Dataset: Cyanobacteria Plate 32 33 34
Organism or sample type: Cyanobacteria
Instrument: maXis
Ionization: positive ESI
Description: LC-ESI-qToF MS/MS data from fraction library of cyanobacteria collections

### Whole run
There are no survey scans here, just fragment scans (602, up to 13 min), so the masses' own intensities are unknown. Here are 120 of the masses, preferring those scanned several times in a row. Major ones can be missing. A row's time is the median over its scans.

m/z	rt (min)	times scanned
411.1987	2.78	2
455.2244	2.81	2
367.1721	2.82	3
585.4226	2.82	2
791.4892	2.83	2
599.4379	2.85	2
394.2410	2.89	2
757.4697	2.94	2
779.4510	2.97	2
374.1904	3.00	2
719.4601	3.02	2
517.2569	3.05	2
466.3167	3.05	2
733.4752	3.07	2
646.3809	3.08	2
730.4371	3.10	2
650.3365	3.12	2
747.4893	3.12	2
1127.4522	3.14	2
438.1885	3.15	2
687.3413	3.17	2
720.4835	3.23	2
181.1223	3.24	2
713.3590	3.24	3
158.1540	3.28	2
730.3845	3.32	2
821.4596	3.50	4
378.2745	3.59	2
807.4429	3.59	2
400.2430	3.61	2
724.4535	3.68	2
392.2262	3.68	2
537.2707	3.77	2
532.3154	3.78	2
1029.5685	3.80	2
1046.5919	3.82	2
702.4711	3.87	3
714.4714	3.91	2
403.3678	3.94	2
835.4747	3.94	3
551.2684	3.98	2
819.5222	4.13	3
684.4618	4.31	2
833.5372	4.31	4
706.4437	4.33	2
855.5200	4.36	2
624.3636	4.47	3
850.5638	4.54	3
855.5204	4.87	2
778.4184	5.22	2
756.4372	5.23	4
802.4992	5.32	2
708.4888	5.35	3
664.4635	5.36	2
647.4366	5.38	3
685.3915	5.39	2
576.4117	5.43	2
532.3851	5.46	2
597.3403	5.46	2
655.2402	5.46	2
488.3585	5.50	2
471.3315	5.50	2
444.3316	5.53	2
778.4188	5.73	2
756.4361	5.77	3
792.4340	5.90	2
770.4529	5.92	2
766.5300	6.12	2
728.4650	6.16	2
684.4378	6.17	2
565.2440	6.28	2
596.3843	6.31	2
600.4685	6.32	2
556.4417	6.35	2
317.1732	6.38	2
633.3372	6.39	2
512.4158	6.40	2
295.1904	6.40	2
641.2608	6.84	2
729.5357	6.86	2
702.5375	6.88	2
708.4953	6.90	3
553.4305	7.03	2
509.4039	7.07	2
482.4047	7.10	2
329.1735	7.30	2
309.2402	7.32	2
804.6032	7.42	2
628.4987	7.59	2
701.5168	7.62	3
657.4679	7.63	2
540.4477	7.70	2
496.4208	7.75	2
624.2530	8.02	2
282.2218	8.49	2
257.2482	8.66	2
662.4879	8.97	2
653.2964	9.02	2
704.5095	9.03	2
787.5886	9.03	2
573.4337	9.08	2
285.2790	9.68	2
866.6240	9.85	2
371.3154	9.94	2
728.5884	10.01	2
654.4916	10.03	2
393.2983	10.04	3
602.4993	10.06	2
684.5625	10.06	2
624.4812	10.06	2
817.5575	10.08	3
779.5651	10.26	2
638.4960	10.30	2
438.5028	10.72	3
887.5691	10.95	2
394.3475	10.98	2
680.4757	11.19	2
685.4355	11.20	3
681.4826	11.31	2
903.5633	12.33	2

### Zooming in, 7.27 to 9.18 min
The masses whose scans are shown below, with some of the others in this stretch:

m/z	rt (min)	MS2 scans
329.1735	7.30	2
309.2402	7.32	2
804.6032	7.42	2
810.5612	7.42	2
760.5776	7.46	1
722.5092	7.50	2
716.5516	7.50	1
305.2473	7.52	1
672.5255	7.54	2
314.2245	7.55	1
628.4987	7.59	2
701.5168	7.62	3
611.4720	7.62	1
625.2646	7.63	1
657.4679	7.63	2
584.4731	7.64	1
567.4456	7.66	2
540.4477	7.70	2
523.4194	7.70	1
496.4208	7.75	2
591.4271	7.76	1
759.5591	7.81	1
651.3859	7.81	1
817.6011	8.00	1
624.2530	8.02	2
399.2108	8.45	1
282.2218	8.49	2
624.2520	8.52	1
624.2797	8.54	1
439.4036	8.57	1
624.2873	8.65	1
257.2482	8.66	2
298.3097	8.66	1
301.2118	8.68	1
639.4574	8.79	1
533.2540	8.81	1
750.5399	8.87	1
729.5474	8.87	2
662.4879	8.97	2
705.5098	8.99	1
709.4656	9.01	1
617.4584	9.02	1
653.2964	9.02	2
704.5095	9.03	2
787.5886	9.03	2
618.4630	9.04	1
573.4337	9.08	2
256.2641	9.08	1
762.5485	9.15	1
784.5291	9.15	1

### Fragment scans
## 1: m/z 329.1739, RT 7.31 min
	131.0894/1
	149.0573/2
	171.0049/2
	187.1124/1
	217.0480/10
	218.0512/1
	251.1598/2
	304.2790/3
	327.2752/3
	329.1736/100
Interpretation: Ion C18H26NaO4+, likely [M+Na]+ of C18H26O4; structure open. Likely class: Benzene and substituted derivatives.
Annotated peaks: 329.1736 C18H26NaO4+ precursor; 217.0480 C10H10NaO4+ (C8H16 lost); 187.1124 C13H15O+ (C5H11NaO3 lost); 149.0573 C7H10NaO2+ (C11H16O2 lost)
Possible structures for C18H26O4 [M+Na]+ (probability): 1-O-ethyl 2-O-(2-ethylhexyl) benzene-1,2-dicarboxylate, CCCCC(CC)COC(=O)c1ccccc1C(=O)OCC: 0.18; 1-O-ethyl 2-O-octan-2-yl benzene-1,2-dicarboxylate, CCCCCCC(C)OC(=O)c1ccccc1C(=O)OCC: 0.09; other: 0.73

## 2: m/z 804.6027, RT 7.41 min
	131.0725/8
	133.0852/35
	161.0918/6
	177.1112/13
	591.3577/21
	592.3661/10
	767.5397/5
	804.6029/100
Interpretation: Ion formula probably C40H86NO14+.
Annotated peaks: 804.6029 C40H86NO14+ precursor; 591.3577 C26H55O14+; 177.1112 C8H17O4+; 133.0852 C6H13O3+

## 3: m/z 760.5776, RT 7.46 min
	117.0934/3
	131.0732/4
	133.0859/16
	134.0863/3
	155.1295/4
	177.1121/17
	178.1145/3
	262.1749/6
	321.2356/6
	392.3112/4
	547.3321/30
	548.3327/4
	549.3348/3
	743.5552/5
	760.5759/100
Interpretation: Ion C38H82NO13+, likely [M+NH4]+ of C38H78O13; structure open. Likely class: Organooxygen compounds.
Annotated peaks: 760.5759 C38H82NO13+ precursor; 743.5552 C38H79O13+ (NH3 lost); 547.3321 C24H51O13+; 177.1121 C8H17O4+; 133.0859 C6H13O3+
Possible structures for C38H78O13 [M+NH4]+ (probability): CCCCCCCCCCCCCCOCCOCCOCCOCCOCCOCCOCCOCCOCCOCCOCCOCCO: 0.10; other: 0.90

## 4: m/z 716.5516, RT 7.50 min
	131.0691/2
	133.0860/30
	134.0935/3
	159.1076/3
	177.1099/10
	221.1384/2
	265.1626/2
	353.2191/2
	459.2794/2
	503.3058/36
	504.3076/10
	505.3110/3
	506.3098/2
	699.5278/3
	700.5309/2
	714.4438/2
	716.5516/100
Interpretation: Ion formula probably C36H78NO12+.
Annotated peaks: 716.5516 C36H78NO12+ precursor; 699.5278 C36H75O12+ (NH3 lost); 503.3058 C22H47O12+; 459.2794 C20H43O11+; 265.1626 C12H25O6+; 221.1384 C10H21O5+; 133.0860 C6H13O3+; 131.0691 C6H11O3+
Possible structures for C36H74O12 [M+NH4]+ (probability): CCCCCCCCCCCCCCOCCOCCOCCOCCOCCOCCOCCOCCOCCOCCOCCO: 0.24; other: 0.76

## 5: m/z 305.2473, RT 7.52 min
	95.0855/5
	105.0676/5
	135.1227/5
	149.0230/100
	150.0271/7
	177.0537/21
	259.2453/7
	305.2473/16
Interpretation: Composition C20H33O2+; not identified further. This scan alone may not settle the call. Much of the strong signal is not assigned to this ion.

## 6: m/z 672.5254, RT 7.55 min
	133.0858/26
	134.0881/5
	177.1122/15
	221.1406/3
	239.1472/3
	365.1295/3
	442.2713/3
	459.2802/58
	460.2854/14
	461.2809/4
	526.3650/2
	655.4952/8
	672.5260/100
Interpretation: Ion formula probably C34H74NO11+.
Annotated peaks: 672.5260 C34H74NO11+ precursor; 655.4952 C34H71O11+ (NH3 lost); 459.2802 C20H43O11+; 239.1472 C10H23O6+; 177.1122 C8H17O4+; 133.0858 C6H13O3+

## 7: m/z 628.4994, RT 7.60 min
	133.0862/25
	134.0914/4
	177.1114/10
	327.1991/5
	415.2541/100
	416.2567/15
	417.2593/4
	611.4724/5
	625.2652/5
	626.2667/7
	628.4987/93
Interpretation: Ion C32H70NO10+, likely [M+NH4]+ of C32H66O10; structure open.
Annotated peaks: 628.4987 C32H70NO10+ precursor; 611.4724 C32H67O10+ (NH3 lost); 415.2541 C18H39O10+; 327.1991 C14H31O8+; 177.1114 C8H17O4+; 133.0862 C6H13O3+
Possible structures for C32H66O10 [M+NH4]+ (probability): CCCCCCCCCCCCCCOCCOCCOCCOCCOCCOCCOCCOCCOCCO: 0.39; CCCCCCCCCCCCC(C)OCCOCCOCCOCCOCCOCCOCCOCCOCCO (in silico): 0.04; other: 0.57

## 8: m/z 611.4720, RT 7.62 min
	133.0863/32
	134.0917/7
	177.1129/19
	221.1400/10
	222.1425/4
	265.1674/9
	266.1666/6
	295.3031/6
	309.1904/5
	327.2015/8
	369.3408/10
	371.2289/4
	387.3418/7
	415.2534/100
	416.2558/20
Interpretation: Elutes with scan 7, and the two masses fit one molecule, C32H66O10, as [M+NH4]+ there and [M+H]+ here. That would make the ion C32H67O10+.
Annotated peaks: 415.2534 C18H39O10+ (C14H28 lost); 371.2289 C16H35O9+; 327.2015 C14H31O8+; 309.1904 C14H29O7+; 177.1129 C8H17O4+; 133.0863 C6H13O3+

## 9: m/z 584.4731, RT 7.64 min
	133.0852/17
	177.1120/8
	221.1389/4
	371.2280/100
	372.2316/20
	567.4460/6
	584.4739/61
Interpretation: Ion C30H66NO9+, likely [M+NH4]+ of C30H62O9; structure open.
Annotated peaks: 584.4739 C30H66NO9+ precursor; 567.4460 C30H63O9+ (NH3 lost); 371.2280 C16H35O9+; 221.1389 C10H21O5+; 177.1120 C8H17O4+; 133.0852 C6H13O3+
Possible structures for C30H62O9 [M+NH4]+ (probability): CCCCCCCCCCCCCCOCCOCCOCCOCCOCCOCCOCCOCCO: 0.43; CCCCCCCCCCCCC(C)OCCOCCOCCOCCOCCOCCOCCOCCO (in silico): 0.05; other: 0.52

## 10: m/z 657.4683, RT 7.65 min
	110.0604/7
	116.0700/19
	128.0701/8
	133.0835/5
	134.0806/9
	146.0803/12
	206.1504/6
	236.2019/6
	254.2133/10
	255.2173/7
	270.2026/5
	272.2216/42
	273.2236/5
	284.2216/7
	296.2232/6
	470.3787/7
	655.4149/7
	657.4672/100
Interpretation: Fragments with one fitting formula: 146.0803 C6H12NO3+, 134.0806 C5H12NO3+, 116.0700 C5H10NO2+, 110.0604 C6H8NO+. No confident formula. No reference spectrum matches.

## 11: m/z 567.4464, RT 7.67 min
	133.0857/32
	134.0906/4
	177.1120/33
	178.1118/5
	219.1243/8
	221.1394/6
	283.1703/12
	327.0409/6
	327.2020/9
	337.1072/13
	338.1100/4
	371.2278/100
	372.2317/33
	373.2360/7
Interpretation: Appears at about the same time as scan 9, and together they fit one molecule, C30H62O9, as [M+NH4]+ there and [M+H]+ here. The ion is then C30H63O9+.
Annotated peaks: 371.2278 C16H35O9+ (C14H28 lost); 327.2020 C14H31O8+; 221.1394 C10H21O5+; 177.1120 C8H17O4+; 133.0857 C6H13O3+
Possible structures for C30H62O9 [M+H]+ (probability): CCCCCCCCCCCCCCOCCOCCOCCOCCOCCOCCOCCOCCO: 0.40; other: 0.60

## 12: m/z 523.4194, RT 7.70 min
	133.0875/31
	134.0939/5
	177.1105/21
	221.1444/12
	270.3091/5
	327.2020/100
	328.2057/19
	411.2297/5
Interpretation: Ion C28H59O8+, likely [M+H]+ of C28H58O8; structure open. Likely class: Organooxygen compounds. This scan alone may not settle the call.
Annotated peaks: 327.2020 C14H31O8+ (C14H28 lost)

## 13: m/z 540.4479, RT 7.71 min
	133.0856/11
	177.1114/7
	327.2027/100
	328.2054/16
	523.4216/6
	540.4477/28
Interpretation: Appears at about the same time as scan 12, and the two masses fit one molecule, C28H58O8, as [M+H]+ there and [M+NH4]+ here. That would make the ion C28H62NO8+.
Annotated peaks: 540.4477 C28H62NO8+ precursor; 523.4216 C28H59O8+ (NH3 lost); 327.2027 C14H31O8+
Possible structures for C28H58O8 [M+NH4]+ (probability): CCCCCCCCCCCCCCOCCOCCOCCOCCOCCOCCOCCO: 0.19; CCCCCCCCCCCCC(C)OCCOCCOCCOCCOCCOCCOCCO (in silico): 0.04; other: 0.77

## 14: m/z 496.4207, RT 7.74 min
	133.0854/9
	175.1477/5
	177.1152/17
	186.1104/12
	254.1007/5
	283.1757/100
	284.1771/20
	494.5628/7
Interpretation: Ion C26H58NO7+, likely [M+NH4]+ of C26H54O7; structure open.
Annotated peaks: 283.1757 C12H27O7+; 177.1152 C11H15NO+•; 175.1477 C13H19+
Possible structures for C26H54O7 [M+NH4]+ (probability): 3,6,9,12,15,18-Hexaoxadotriacontan-1-ol, CCCCCCCCCCCCCCOCCOCCOCCOCCOCCOCCO: 0.28; CCCCCCCCCCCCC(C)OCCOCCOCCOCCOCCOCCO (in silico): 0.05; other: 0.67

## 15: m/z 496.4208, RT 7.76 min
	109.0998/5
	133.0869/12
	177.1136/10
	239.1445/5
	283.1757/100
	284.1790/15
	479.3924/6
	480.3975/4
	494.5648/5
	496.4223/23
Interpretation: Ion C26H58NO7+, likely [M+NH4]+ of C26H54O7; structure open.
Annotated peaks: 496.4223 C26H58NO7+ precursor; 479.3924 C26H55O7+ (NH3 lost); 283.1757 C12H27O7+
Possible structures for C26H54O7 [M+NH4]+ (probability): 3,6,9,12,15,18-Hexaoxadotriacontan-1-ol, CCCCCCCCCCCCCCOCCOCCOCCOCCOCCOCCO: 0.28; CCCCCCCCCCCCC(C)OCCOCCOCCOCCOCCOCCO (in silico): 0.05; other: 0.67

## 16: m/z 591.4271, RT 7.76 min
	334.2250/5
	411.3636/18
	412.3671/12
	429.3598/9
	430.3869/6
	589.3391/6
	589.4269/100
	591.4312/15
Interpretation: Ion formula probably C35H59O7+.

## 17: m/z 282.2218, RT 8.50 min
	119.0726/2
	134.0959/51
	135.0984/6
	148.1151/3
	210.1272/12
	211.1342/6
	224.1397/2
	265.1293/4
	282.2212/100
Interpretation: Tentatively N-phenyl-4-(2,4,4-trimethylpentan-2-yl)aniline, CC(C)(C)CC(C)(C)c1ccc(Nc2ccccc2)cc1 (C20H27N, [M+H]+).
Annotated peaks: 282.2212 C20H28N+ precursor; 211.1342 C15H17N+•; 210.1272 C15H16N+ (C5H12 lost); 134.0959 C9H12N+ (C11H16 lost)
Possible structures for C20H27N [M+H]+ (probability): N-phenyl-4-(2,4,4-trimethylpentan-2-yl)aniline, CC(C)(C)CC(C)(C)c1ccc(Nc2ccccc2)cc1: 0.56; DBDPA, CC(C)(C)c1ccc(Nc2ccc(C(C)(C)C)cc2)cc1: 0.10; 4-(2-methylheptan-2-yl)-N-phenylaniline, CCCCCC(C)(C)c1ccc(Nc2ccccc2)cc1: 0.06; other: 0.28

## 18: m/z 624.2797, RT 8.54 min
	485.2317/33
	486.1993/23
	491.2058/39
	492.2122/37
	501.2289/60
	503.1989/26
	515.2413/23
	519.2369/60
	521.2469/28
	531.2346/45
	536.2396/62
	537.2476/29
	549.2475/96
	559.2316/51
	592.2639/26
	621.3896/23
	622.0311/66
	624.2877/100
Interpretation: Neutral losses: C2H5NO2 to 549.2475. No confident formula. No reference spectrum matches.

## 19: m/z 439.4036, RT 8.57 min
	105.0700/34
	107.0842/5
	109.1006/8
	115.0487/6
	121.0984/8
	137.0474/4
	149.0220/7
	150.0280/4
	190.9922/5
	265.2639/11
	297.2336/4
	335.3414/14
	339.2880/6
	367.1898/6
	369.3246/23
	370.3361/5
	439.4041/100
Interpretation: Fragments with one fitting formula: 109.1006 C8H13+, 105.0700 C8H9+. Ranked ion formulas (unconfirmed): C30H51N2+ 0.28. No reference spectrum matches.

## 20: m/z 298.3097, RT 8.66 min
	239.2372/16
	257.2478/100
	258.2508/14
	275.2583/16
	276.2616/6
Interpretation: Ion formula probably C19H40NO+. Much of the strong signal is not assigned to this ion.

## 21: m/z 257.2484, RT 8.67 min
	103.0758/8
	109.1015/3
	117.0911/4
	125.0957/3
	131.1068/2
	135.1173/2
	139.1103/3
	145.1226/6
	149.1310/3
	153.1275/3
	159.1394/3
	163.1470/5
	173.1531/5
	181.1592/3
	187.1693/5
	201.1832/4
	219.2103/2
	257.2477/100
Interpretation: Ion formula probably C16H33O2+.
Annotated peaks: 257.2477 C16H33O2+ precursor; 187.1693 C11H23O2+ (C5H10 lost); 173.1531 C10H21O2+ (C6H12 lost); 145.1226 C8H17O2+ (C8H16 lost); 135.1173 C10H15+; 131.1068 C7H15O2+ (C9H18 lost); 125.0957 C8H13O+; 117.0911 C6H13O2+ (C10H20 lost); 109.1015 C8H13+; 103.0758 C5H11O2+ (C11H22 lost)
Possible structures for C16H32O2 [M+H]+ (probability): Methyl pentadecanoate, CCCCCCCCCCCCCCC(=O)OC: 0.18; other: 0.82

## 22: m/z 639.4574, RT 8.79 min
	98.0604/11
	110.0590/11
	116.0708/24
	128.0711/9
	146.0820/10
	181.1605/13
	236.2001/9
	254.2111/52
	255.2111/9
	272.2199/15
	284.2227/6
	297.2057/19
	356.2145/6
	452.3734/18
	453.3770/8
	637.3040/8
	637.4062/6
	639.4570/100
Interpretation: Fragments with one fitting formula: 146.0820 C6H12NO3+, 128.0711 C6H10NO2+, 116.0708 C5H10NO2+, 98.0604 C5H8NO+. No confident formula. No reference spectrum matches.

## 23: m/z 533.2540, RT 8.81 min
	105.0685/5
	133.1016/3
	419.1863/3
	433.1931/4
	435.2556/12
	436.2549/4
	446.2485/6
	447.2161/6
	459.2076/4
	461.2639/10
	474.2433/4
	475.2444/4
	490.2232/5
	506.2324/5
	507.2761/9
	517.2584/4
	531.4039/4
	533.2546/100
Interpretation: Ion formula probably C33H33N4O3+. This scan alone may not settle the call.
Annotated peaks: 533.2546 C33H33N4O3+ precursor; 506.2324 C31H30N4O3+•; 490.2232 C32H30N2O3+•; 459.2076 C31H27N2O2+ (C2H6N2O lost); 447.2161 C29H27N4O+ (C4H6O2 lost); 446.2485 C32H32NO+ (CHN3O2 lost); 435.2556 C29H31N4+ (C4H2O3 lost); 433.1931 C29H25N2O2+ (C4H8N2O lost); 419.1863 C27H23N4O+ (C6H10O2 lost); 133.1016 C10H13+

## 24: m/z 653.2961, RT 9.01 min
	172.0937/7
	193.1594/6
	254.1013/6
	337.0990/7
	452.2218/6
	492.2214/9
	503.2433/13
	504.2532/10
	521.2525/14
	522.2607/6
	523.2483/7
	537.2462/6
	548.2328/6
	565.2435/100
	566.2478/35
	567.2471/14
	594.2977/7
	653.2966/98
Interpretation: Ion formula probably C37H41N4O7+. This scan alone may not settle the call.
Annotated peaks: 653.2966 C37H41N4O7+ precursor; 594.2977 C36H40N3O5+ (CHNO2 lost); 565.2435 C33H33N4O5+ (C4H8O2 lost); 504.2532 C34H34NO3+ (C3H7N3O4 lost); 452.2218 C30H30NO3+; 254.1013 C12H16NO5+; 193.1594 C13H21O+

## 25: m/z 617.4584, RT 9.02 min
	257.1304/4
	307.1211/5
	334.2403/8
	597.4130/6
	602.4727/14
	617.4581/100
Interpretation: Ion formula probably C32H66NaO9+. Another ion of the same compound would help confirm this.

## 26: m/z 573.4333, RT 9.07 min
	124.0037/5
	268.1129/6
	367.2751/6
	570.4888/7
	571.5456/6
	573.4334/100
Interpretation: Composition C30H62NaO8+; not identified further. Another ion of the same compound would help confirm this.

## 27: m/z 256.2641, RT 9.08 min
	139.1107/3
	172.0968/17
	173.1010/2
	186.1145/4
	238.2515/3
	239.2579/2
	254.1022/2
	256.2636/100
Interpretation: Ion formula probably C16H34NO+.

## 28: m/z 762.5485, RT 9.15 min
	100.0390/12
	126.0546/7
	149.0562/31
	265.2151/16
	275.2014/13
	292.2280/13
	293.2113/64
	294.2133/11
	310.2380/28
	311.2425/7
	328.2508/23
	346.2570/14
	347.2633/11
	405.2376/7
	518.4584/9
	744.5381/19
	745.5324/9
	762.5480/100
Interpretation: Neutral losses: H2O to 744.5381. Fragments with one fitting formula: 100.0390 C4H6NO2+. No confident formula. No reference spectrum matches.

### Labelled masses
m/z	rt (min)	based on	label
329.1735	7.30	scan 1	probably C18H26O4 [M+Na]+
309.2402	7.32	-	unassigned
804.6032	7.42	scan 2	tentatively C40H86NO14+, in a PEG-type series, so probably a contaminant
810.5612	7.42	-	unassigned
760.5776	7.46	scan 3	probably C38H78O13 [M+NH4]+, in a PEG-type series, so probably a contaminant
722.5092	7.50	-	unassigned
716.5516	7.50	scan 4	tentatively C36H78NO12+, in a PEG-type series, so probably a contaminant
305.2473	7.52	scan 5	probably C20H33O2+ (the spectrum may be mixed)
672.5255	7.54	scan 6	tentatively C34H74NO11+, in a PEG-type series, so probably a contaminant
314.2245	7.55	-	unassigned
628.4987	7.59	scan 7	probably C32H66O10 [M+NH4]+, in a PEG-type series, so probably a contaminant
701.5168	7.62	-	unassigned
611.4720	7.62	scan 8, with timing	probably [M+H]+ of the molecule that gives 628.4987 (C32H66O10), in a PEG-type series, so probably a contaminant
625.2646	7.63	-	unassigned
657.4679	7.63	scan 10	unassigned
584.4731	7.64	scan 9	probably C30H62O9 [M+NH4]+, in a PEG-type series, so probably a contaminant
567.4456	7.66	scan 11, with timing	probably [M+H]+ of the molecule that gives 584.4731 (C30H62O9), in a PEG-type series, so probably a contaminant
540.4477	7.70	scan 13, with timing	probably [M+NH4]+ of the molecule that gives 523.4194 (C28H58O8)
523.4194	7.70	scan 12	probably C28H58O8 [M+H]+
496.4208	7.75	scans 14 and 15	probably C26H54O7 [M+NH4]+, in a PEG-type series, so probably a contaminant
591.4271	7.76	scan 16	tentatively C35H59O7+
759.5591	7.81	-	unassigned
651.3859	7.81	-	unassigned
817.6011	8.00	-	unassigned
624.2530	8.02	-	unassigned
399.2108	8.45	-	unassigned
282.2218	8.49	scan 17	tentatively N-phenyl-4-(2,4,4-trimethylpentan-2-yl)aniline, C20H27N [M+H]+, usually a lab contaminant
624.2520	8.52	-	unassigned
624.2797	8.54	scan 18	unassigned
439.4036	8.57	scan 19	unassigned
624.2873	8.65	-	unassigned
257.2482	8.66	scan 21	tentatively C16H33O2+
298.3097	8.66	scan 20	tentatively C19H40NO+ (the spectrum may be mixed)
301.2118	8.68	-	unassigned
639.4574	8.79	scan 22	unassigned
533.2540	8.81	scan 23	tentatively C33H33N4O3+
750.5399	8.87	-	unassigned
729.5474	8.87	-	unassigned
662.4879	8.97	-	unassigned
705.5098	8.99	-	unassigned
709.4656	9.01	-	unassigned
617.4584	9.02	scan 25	tentatively C32H66NaO9+
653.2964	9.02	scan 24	tentatively C37H41N4O7+
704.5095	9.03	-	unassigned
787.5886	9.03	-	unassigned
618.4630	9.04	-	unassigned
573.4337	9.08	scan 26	probably C30H62NaO8+
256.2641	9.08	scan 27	tentatively C16H34NO+
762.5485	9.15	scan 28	unassigned
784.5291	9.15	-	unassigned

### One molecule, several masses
- At 7.59 min, 2 masses probably come from one molecule, C32H66O10, in a PEG-type series, so probably a contaminant: 628.4987 [M+NH4]+ and 611.4720 [M+H]+.
- At 7.64 min, 2 masses probably come from one molecule, C30H62O9, in a PEG-type series, so probably a contaminant: 584.4731 [M+NH4]+ and 567.4456 [M+H]+.
- At 7.70 min, 2 masses probably come from one molecule, C28H58O8: 523.4194 [M+H]+ and 540.4477 [M+NH4]+.